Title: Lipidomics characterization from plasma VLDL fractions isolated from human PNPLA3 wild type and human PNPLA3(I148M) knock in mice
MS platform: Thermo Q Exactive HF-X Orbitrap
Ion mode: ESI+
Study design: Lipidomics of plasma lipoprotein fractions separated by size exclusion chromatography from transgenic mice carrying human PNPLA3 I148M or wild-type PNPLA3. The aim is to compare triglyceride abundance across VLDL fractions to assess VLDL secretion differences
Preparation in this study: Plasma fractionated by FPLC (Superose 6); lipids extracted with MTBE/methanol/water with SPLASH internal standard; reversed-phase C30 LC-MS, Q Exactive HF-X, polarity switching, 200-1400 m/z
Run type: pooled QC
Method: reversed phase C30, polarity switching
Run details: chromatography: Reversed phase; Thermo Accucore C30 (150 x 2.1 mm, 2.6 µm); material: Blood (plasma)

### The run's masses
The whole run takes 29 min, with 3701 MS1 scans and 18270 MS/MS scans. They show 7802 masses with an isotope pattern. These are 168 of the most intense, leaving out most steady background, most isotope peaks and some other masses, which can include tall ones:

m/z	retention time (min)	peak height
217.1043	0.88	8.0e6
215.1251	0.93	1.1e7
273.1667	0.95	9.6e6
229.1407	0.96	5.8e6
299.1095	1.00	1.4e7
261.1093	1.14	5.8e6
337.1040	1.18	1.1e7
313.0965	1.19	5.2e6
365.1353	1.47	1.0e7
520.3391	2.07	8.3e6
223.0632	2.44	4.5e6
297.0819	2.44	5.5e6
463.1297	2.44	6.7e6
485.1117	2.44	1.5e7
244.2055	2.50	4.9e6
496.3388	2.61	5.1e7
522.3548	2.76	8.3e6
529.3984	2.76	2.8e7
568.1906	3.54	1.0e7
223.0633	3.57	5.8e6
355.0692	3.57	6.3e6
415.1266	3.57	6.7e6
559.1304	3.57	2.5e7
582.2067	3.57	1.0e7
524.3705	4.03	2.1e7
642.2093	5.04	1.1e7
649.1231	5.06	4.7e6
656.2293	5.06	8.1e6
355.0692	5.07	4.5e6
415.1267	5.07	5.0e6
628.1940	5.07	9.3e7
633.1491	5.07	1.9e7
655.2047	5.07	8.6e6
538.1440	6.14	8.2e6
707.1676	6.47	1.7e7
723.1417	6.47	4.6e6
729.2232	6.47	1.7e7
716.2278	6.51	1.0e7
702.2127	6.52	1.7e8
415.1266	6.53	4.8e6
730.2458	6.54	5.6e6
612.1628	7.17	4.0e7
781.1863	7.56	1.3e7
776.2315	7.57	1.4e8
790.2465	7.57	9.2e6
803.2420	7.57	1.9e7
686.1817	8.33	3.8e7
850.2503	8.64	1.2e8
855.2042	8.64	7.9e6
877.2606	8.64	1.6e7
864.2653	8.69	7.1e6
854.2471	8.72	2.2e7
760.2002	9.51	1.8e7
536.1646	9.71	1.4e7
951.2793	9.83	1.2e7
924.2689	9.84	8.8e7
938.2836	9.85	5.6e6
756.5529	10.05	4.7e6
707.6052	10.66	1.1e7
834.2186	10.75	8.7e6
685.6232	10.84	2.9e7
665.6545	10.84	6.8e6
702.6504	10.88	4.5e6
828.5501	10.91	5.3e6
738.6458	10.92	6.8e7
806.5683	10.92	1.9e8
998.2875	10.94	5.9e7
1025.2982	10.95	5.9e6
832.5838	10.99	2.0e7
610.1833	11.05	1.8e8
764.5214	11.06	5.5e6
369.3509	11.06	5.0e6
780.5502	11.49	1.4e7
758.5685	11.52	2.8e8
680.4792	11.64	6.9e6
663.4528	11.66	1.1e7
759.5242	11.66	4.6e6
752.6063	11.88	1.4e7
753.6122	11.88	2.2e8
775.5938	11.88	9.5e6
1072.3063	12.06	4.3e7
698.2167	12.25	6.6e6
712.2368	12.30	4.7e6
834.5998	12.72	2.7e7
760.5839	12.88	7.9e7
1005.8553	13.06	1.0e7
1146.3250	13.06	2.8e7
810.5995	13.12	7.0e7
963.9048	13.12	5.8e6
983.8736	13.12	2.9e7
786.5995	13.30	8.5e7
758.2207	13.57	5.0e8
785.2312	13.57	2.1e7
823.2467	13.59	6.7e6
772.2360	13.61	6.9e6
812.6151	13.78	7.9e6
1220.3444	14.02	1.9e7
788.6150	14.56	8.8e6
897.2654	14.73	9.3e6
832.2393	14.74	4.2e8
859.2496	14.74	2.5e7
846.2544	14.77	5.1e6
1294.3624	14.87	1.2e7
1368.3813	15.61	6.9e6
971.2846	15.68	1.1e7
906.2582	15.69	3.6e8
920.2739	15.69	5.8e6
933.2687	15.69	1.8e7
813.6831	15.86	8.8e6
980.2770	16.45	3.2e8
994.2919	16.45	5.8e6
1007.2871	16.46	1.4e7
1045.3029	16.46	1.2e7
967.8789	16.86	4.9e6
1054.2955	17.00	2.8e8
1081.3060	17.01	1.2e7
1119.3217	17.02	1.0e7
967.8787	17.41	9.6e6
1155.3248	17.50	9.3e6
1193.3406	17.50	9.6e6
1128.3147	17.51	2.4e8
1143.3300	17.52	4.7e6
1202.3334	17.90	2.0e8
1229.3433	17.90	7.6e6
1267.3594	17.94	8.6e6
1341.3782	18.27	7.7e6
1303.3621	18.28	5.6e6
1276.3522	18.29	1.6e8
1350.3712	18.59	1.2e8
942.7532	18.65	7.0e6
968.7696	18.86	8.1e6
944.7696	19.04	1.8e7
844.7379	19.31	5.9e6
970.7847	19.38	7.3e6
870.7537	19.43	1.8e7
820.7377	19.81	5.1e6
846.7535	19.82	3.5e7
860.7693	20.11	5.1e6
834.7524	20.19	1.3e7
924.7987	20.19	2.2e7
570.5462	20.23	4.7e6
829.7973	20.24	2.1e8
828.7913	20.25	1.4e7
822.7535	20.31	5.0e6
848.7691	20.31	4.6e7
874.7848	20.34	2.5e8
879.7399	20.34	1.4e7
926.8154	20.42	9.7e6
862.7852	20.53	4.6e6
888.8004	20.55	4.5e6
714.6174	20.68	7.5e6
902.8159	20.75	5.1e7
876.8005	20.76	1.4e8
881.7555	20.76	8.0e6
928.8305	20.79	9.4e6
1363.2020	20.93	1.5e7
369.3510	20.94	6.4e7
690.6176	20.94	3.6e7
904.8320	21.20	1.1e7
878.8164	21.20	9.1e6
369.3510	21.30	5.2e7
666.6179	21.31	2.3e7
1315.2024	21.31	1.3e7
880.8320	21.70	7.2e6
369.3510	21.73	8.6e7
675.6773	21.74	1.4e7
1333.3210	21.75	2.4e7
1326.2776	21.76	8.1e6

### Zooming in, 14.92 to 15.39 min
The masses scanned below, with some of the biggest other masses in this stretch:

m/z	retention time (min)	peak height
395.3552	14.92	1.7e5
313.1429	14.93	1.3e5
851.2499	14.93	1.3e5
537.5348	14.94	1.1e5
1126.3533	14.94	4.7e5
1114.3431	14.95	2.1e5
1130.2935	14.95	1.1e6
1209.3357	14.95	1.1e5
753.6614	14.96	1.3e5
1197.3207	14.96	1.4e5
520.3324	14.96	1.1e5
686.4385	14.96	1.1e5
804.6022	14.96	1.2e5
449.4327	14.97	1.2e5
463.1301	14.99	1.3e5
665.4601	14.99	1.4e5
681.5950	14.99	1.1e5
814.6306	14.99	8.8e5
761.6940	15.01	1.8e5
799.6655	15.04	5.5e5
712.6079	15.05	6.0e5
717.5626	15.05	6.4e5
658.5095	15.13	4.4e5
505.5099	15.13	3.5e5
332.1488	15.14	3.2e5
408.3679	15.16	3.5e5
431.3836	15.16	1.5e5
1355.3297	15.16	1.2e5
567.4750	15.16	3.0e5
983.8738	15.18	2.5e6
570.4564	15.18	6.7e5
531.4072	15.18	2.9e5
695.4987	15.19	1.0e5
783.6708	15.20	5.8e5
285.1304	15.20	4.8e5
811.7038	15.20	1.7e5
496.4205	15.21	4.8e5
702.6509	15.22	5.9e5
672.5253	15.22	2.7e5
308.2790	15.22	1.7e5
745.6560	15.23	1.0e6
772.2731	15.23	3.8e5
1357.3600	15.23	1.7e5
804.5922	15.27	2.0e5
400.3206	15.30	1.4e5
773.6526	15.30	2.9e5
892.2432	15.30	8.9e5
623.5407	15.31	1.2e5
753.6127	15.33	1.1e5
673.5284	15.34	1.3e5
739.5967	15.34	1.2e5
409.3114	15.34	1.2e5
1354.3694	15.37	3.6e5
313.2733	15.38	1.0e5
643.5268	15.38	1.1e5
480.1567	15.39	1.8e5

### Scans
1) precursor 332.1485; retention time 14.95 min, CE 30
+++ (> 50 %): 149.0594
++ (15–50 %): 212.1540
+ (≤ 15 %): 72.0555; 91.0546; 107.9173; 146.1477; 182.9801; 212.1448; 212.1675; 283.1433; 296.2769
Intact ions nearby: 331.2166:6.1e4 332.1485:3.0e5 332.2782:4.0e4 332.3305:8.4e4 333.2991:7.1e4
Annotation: Tentative composition C18H22NO5+.

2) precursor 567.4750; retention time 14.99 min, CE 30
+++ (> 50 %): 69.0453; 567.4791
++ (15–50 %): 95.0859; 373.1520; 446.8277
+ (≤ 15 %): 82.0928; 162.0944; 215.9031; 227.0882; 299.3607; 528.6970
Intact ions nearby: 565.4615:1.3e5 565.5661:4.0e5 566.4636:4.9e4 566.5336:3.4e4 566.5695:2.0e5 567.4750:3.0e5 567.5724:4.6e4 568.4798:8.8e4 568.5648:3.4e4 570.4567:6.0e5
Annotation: Small ions: 95.0859 C7H11+, 69.0453 C3H5N2+.

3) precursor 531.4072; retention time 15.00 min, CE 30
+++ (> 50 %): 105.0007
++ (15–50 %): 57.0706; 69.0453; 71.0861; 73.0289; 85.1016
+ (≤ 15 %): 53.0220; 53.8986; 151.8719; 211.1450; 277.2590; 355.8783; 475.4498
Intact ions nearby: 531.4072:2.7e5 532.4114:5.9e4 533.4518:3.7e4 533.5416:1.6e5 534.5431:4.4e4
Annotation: Fragments: 105.0007 C3H5O2S+, 71.0861 C5H11+. Tentative composition C30H59O5S+.
Possible structures for C30H58O5S [M+H]+ (probability): Didodecyl 3,3'-sulphinylbispropionate, CCCCCCCCCCCCOC(=O)CC[S+]([O-])CCC(=O)OCCCCCCCCCCCC (0.14); CCCCCCCCCCCCOC(=O)CCSCCC(=O)OCCCCCCCCCCCCO (in silico) (0.03); none of these (0.83)

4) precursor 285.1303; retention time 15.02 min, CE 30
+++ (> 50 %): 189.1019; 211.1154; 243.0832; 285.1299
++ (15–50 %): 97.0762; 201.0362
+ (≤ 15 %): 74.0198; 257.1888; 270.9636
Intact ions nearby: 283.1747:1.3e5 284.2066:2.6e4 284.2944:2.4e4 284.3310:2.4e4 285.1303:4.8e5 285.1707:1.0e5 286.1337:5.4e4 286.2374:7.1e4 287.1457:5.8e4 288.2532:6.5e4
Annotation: Losses from the precursor: C3H6 to 243.0832.

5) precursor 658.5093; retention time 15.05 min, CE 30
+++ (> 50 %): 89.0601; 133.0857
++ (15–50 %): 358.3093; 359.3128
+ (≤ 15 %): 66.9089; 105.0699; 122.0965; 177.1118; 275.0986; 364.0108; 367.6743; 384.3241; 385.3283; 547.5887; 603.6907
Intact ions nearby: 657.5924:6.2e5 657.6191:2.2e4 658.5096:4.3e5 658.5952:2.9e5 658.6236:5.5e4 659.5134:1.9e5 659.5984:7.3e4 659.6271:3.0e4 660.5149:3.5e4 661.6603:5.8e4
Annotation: Fragments: 133.0857 C6H13O3+, 89.0601 C4H9O2+. C33H72NO11+; most likely C33H68O11 as [M+NH4]+. No structure assigned. Likely class: Organooxygen compounds.

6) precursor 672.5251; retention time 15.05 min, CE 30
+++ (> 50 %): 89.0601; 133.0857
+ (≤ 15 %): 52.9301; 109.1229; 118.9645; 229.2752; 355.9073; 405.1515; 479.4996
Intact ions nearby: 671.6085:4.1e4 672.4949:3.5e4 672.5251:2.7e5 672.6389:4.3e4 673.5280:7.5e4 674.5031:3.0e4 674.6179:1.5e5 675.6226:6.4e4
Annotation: Tentative composition C34H74NO11+.
Possible structures for C34H70O11 [M+NH4]+ (probability): CCCCCCCCCCCCCCOCCOCCOCCOCCOCCOCCOCCOCCOCCOCCO (0.22); CCCCCCCOCCOCCOCCOCCOCCOCCOCCOCCOCCOCCOCCCCCCC (0.05); CCCCCCCCOCCOCCOCCOCCOCCOCCOCCOCCOCCOCCOCCCCCC (0.04); none of these (0.69)

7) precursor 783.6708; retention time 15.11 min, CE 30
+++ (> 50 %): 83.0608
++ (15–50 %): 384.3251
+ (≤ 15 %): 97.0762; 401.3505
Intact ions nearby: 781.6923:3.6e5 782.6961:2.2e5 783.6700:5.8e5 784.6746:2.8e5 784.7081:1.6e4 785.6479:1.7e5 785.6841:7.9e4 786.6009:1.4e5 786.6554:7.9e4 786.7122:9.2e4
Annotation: Small ions: 97.0762 C5H9N2+, 83.0608 C4H7N2+.

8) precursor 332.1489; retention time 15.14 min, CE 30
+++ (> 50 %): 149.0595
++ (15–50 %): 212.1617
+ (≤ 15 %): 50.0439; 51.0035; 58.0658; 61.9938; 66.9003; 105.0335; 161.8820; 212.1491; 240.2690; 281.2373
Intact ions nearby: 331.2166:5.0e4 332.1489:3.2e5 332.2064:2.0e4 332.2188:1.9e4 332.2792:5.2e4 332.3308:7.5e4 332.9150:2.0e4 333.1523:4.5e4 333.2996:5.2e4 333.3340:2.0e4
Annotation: Assigned product ions: 149.0595 C9H9O2+, 105.0335 C7H5O+. Tentative composition C18H22NO5+.

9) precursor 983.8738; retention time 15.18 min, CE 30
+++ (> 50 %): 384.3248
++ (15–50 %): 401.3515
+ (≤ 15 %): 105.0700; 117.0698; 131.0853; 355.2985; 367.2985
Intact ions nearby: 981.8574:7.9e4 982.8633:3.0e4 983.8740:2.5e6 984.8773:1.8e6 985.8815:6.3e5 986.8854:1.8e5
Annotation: Small ions: 131.0853 C10H11+, 117.0698 C9H9+, 105.0700 C8H9+.

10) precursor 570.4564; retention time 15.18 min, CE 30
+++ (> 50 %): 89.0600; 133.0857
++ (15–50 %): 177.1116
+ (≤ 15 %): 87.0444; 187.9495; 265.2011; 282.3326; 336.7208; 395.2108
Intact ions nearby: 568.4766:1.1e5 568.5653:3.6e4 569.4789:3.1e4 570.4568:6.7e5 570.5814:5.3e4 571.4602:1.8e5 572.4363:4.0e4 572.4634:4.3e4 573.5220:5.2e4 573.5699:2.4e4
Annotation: C29H64NO9+; most likely C29H60O9 as [M+NH4]+. No structure assigned. Likely class: Organooxygen compounds.
Possible structures for C29H60O9 [M+NH4]+ (probability): CCCCCCCCCCCC(C)OCCOCCOCCOCCOCCOCCOCCOCCO (0.26); CCCCCCCCCCCCCOCCOCCOCCOCCOCCOCCOCCOCCO (0.14); CCCCCCCCCCC(CC)OCCOCCOCCOCCOCCOCCOCCOCCO (in silico) (0.04); CCCCCCC(CCCCCC)OCCOCCOCCOCCOCCOCCOCCOCCO (in silico) (0.03); none of these (0.53)

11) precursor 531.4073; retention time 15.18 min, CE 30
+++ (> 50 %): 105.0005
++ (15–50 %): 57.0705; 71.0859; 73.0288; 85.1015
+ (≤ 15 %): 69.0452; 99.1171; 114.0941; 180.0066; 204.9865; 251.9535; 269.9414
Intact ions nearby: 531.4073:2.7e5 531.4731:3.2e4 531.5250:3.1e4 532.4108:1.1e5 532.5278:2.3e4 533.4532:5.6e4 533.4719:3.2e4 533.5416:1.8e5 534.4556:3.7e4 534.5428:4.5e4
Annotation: Fragment formulas: 105.0005 C3H5O2S+, 85.1015 C6H13+. Tentative composition C30H59O5S+.
Possible structures for C30H58O5S [M+H]+ (probability): Didodecyl 3,3'-sulphinylbispropionate, CCCCCCCCCCCCOC(=O)CC[S+]([O-])CCC(=O)OCCCCCCCCCCCC (0.14); CCCCCCCCCCCCOC(=O)CCSCCC(=O)OCCCCCCCCCCCCO (in silico) (0.03); none of these (0.83)

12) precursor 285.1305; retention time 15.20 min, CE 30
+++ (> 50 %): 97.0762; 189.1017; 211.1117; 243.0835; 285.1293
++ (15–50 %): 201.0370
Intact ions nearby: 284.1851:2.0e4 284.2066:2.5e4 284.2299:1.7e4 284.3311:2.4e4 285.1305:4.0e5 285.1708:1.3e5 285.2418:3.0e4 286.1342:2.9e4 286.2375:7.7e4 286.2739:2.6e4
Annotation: Losses from the precursor: C3H6 to 243.0835. Small ions: 97.0762 C5H9N2+.

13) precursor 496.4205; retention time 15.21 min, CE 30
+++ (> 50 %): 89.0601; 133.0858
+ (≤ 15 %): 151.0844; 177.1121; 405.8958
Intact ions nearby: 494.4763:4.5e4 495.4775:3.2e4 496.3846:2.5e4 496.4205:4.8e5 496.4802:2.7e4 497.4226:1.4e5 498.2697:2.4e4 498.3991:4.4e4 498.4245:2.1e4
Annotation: Tentatively 3,6,9,12,15,18-Hexaoxadotriacontan-1-ol, CCCCCCCCCCCCCCOCCOCCOCCOCCOCCOCCO or a related isomer (C26H54O7, [M+NH4]+). Likely class: Organooxygen compounds.
Possible structures for C26H54O7 [M+NH4]+ (probability): 3,6,9,12,15,18-Hexaoxadotriacontan-1-ol, CCCCCCCCCCCCCCOCCOCCOCCOCCOCCOCCO (0.28); none of these (0.72)

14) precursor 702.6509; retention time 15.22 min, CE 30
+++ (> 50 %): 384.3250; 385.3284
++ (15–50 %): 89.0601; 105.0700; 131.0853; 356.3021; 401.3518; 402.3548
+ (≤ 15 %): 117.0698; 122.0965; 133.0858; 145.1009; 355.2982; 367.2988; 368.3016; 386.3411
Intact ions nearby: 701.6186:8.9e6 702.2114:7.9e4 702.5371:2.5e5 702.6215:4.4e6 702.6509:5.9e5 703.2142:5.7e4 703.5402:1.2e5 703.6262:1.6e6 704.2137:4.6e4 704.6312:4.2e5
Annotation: Small ions: 133.0858 C6H13O3+, 131.0853 C10H11+, 117.0698 C9H9+, 105.0700 C8H9+, 89.0601 C4H9O2+. The spectrum may be mixed.

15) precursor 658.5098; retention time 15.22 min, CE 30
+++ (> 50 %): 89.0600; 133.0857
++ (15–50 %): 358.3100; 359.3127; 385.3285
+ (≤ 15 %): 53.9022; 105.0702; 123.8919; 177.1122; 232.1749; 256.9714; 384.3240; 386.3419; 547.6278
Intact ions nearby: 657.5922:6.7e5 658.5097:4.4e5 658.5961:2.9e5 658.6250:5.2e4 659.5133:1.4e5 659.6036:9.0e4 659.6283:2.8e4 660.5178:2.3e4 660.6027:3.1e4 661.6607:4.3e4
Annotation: Ion formula C33H72NO11+; adduct and structure open.

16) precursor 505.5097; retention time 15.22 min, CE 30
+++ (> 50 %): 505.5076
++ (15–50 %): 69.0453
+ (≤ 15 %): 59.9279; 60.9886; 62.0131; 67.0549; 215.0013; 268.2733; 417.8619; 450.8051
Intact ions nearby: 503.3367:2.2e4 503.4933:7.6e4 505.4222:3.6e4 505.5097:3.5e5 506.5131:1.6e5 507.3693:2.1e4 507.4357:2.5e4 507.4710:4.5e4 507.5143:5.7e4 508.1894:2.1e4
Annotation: Formula candidates: C33H65N2O+ 0.12. Small ions: 69.0453 C3H5N2+.

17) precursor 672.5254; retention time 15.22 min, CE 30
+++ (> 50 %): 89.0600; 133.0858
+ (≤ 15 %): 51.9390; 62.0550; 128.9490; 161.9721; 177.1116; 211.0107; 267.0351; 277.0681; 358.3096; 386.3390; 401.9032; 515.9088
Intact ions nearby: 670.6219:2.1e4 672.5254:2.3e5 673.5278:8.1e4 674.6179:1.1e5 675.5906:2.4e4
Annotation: Assigned ions: 177.1116 C8H17O4+, 133.0858 C6H13O3+, 89.0600 C4H9O2+. Tentatively CCCCCCCCCCCCCCOCCOCCOCCOCCOCCOCCOCCOCCOCCOCCO or a related isomer (C34H70O11, [M+NH4]+).
Possible structures for C34H70O11 [M+NH4]+ (probability): CCCCCCCCCCCCCCOCCOCCOCCOCCOCCOCCOCCOCCOCCOCCO (0.38); none of these (0.62)

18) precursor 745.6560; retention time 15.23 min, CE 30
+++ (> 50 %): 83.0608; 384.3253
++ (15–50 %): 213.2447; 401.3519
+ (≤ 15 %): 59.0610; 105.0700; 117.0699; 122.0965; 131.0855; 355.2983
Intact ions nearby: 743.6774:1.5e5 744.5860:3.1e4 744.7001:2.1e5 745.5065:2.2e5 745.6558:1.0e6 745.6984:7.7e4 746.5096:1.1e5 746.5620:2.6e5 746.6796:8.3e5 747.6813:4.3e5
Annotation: Small ions: 131.0855 C10H11+, 105.0700 C8H9+, 83.0608 C4H7N2+.

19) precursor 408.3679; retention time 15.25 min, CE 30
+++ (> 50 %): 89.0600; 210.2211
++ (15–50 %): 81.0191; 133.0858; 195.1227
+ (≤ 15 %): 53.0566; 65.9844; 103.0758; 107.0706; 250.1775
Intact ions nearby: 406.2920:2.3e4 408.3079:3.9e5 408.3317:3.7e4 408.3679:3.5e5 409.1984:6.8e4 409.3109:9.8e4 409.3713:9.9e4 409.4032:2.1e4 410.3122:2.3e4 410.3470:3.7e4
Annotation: Tentative composition C22H50NO5+. The spectrum may be mixed.

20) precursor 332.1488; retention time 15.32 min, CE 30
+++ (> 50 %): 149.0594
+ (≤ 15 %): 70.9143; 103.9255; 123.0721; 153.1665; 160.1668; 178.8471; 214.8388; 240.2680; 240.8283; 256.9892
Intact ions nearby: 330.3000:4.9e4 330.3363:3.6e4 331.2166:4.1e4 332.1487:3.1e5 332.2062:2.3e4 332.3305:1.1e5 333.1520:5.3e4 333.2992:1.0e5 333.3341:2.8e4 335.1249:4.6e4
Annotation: Tentative composition C18H22NO5+.

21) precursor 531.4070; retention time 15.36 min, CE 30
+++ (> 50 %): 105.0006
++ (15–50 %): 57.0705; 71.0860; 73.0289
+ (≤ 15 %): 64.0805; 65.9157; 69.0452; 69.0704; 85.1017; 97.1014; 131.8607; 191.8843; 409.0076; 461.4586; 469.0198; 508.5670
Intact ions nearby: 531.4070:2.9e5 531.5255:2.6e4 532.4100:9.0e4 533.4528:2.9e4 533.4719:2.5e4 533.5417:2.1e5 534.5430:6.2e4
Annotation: Likely CCCCCCCCCCCCOC(=O)CCSCCC(=O)OCCCCCCC(O)CCCCC or a close isomer (C30H58O5S, [M+H]+). Likely class: Carboxylic acids and derivatives.

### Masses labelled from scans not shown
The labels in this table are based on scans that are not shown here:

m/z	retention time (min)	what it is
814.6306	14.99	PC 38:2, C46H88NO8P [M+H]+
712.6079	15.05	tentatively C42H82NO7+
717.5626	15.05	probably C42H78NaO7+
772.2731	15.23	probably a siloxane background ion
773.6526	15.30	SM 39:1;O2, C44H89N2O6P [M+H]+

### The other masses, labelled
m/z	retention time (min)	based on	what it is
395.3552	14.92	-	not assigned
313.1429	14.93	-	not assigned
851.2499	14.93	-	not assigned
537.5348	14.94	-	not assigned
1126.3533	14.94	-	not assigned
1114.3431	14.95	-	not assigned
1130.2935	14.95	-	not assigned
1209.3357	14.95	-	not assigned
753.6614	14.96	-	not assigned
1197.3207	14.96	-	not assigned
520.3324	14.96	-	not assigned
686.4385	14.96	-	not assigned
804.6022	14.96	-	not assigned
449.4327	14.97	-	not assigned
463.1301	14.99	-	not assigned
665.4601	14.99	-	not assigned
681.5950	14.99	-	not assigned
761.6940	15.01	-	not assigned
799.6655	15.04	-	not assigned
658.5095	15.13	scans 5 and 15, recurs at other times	probably C33H68O11 [M+NH4]+ (perhaps background, or a peak's tail)
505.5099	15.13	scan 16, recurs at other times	not assigned (perhaps background, or a peak's tail)
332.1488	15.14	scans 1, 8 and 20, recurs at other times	tentatively C18H22NO5+ (perhaps background, or a peak's tail)
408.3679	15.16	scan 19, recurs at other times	tentatively C22H50NO5+ (the spectrum may be mixed) (perhaps background, or a peak's tail)
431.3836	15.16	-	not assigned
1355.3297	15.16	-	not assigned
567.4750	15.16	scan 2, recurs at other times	not assigned (perhaps background, or a peak's tail)
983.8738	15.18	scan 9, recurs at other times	not assigned (perhaps background, or a peak's tail)
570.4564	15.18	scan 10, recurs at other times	probably C29H60O9 [M+NH4]+ (perhaps background, or a peak's tail)
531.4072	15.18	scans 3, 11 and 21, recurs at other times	likely CCCCCCCCCCCCOC(=O)CCSCCC(=O)OCCCCCCC(O)CCCCC or an isomer, C30H58O5S [M+H]+, usually a lab contaminant (perhaps background, or a peak's tail)
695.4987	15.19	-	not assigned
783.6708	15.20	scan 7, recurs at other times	not assigned (perhaps background, or a peak's tail)
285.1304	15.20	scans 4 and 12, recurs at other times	not assigned (perhaps background, or a peak's tail)
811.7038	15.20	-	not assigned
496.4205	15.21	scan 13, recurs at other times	tentatively 3,6,9,12,15,18-Hexaoxadotriacontan-1-ol or an isomer, C26H54O7 [M+NH4]+, usually a lab contaminant (perhaps background, or a peak's tail)
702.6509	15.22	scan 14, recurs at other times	not assigned (perhaps background, or a peak's tail)
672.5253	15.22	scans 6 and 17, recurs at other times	tentatively CCCCCCCCCCCCCCOCCOCCOCCOCCOCCOCCOCCOCCOCCOCCO or an isomer, C34H70O11 [M+NH4]+, usually a lab contaminant (perhaps background, or a peak's tail)
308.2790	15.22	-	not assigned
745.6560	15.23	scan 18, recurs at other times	not assigned (perhaps background, or a peak's tail)
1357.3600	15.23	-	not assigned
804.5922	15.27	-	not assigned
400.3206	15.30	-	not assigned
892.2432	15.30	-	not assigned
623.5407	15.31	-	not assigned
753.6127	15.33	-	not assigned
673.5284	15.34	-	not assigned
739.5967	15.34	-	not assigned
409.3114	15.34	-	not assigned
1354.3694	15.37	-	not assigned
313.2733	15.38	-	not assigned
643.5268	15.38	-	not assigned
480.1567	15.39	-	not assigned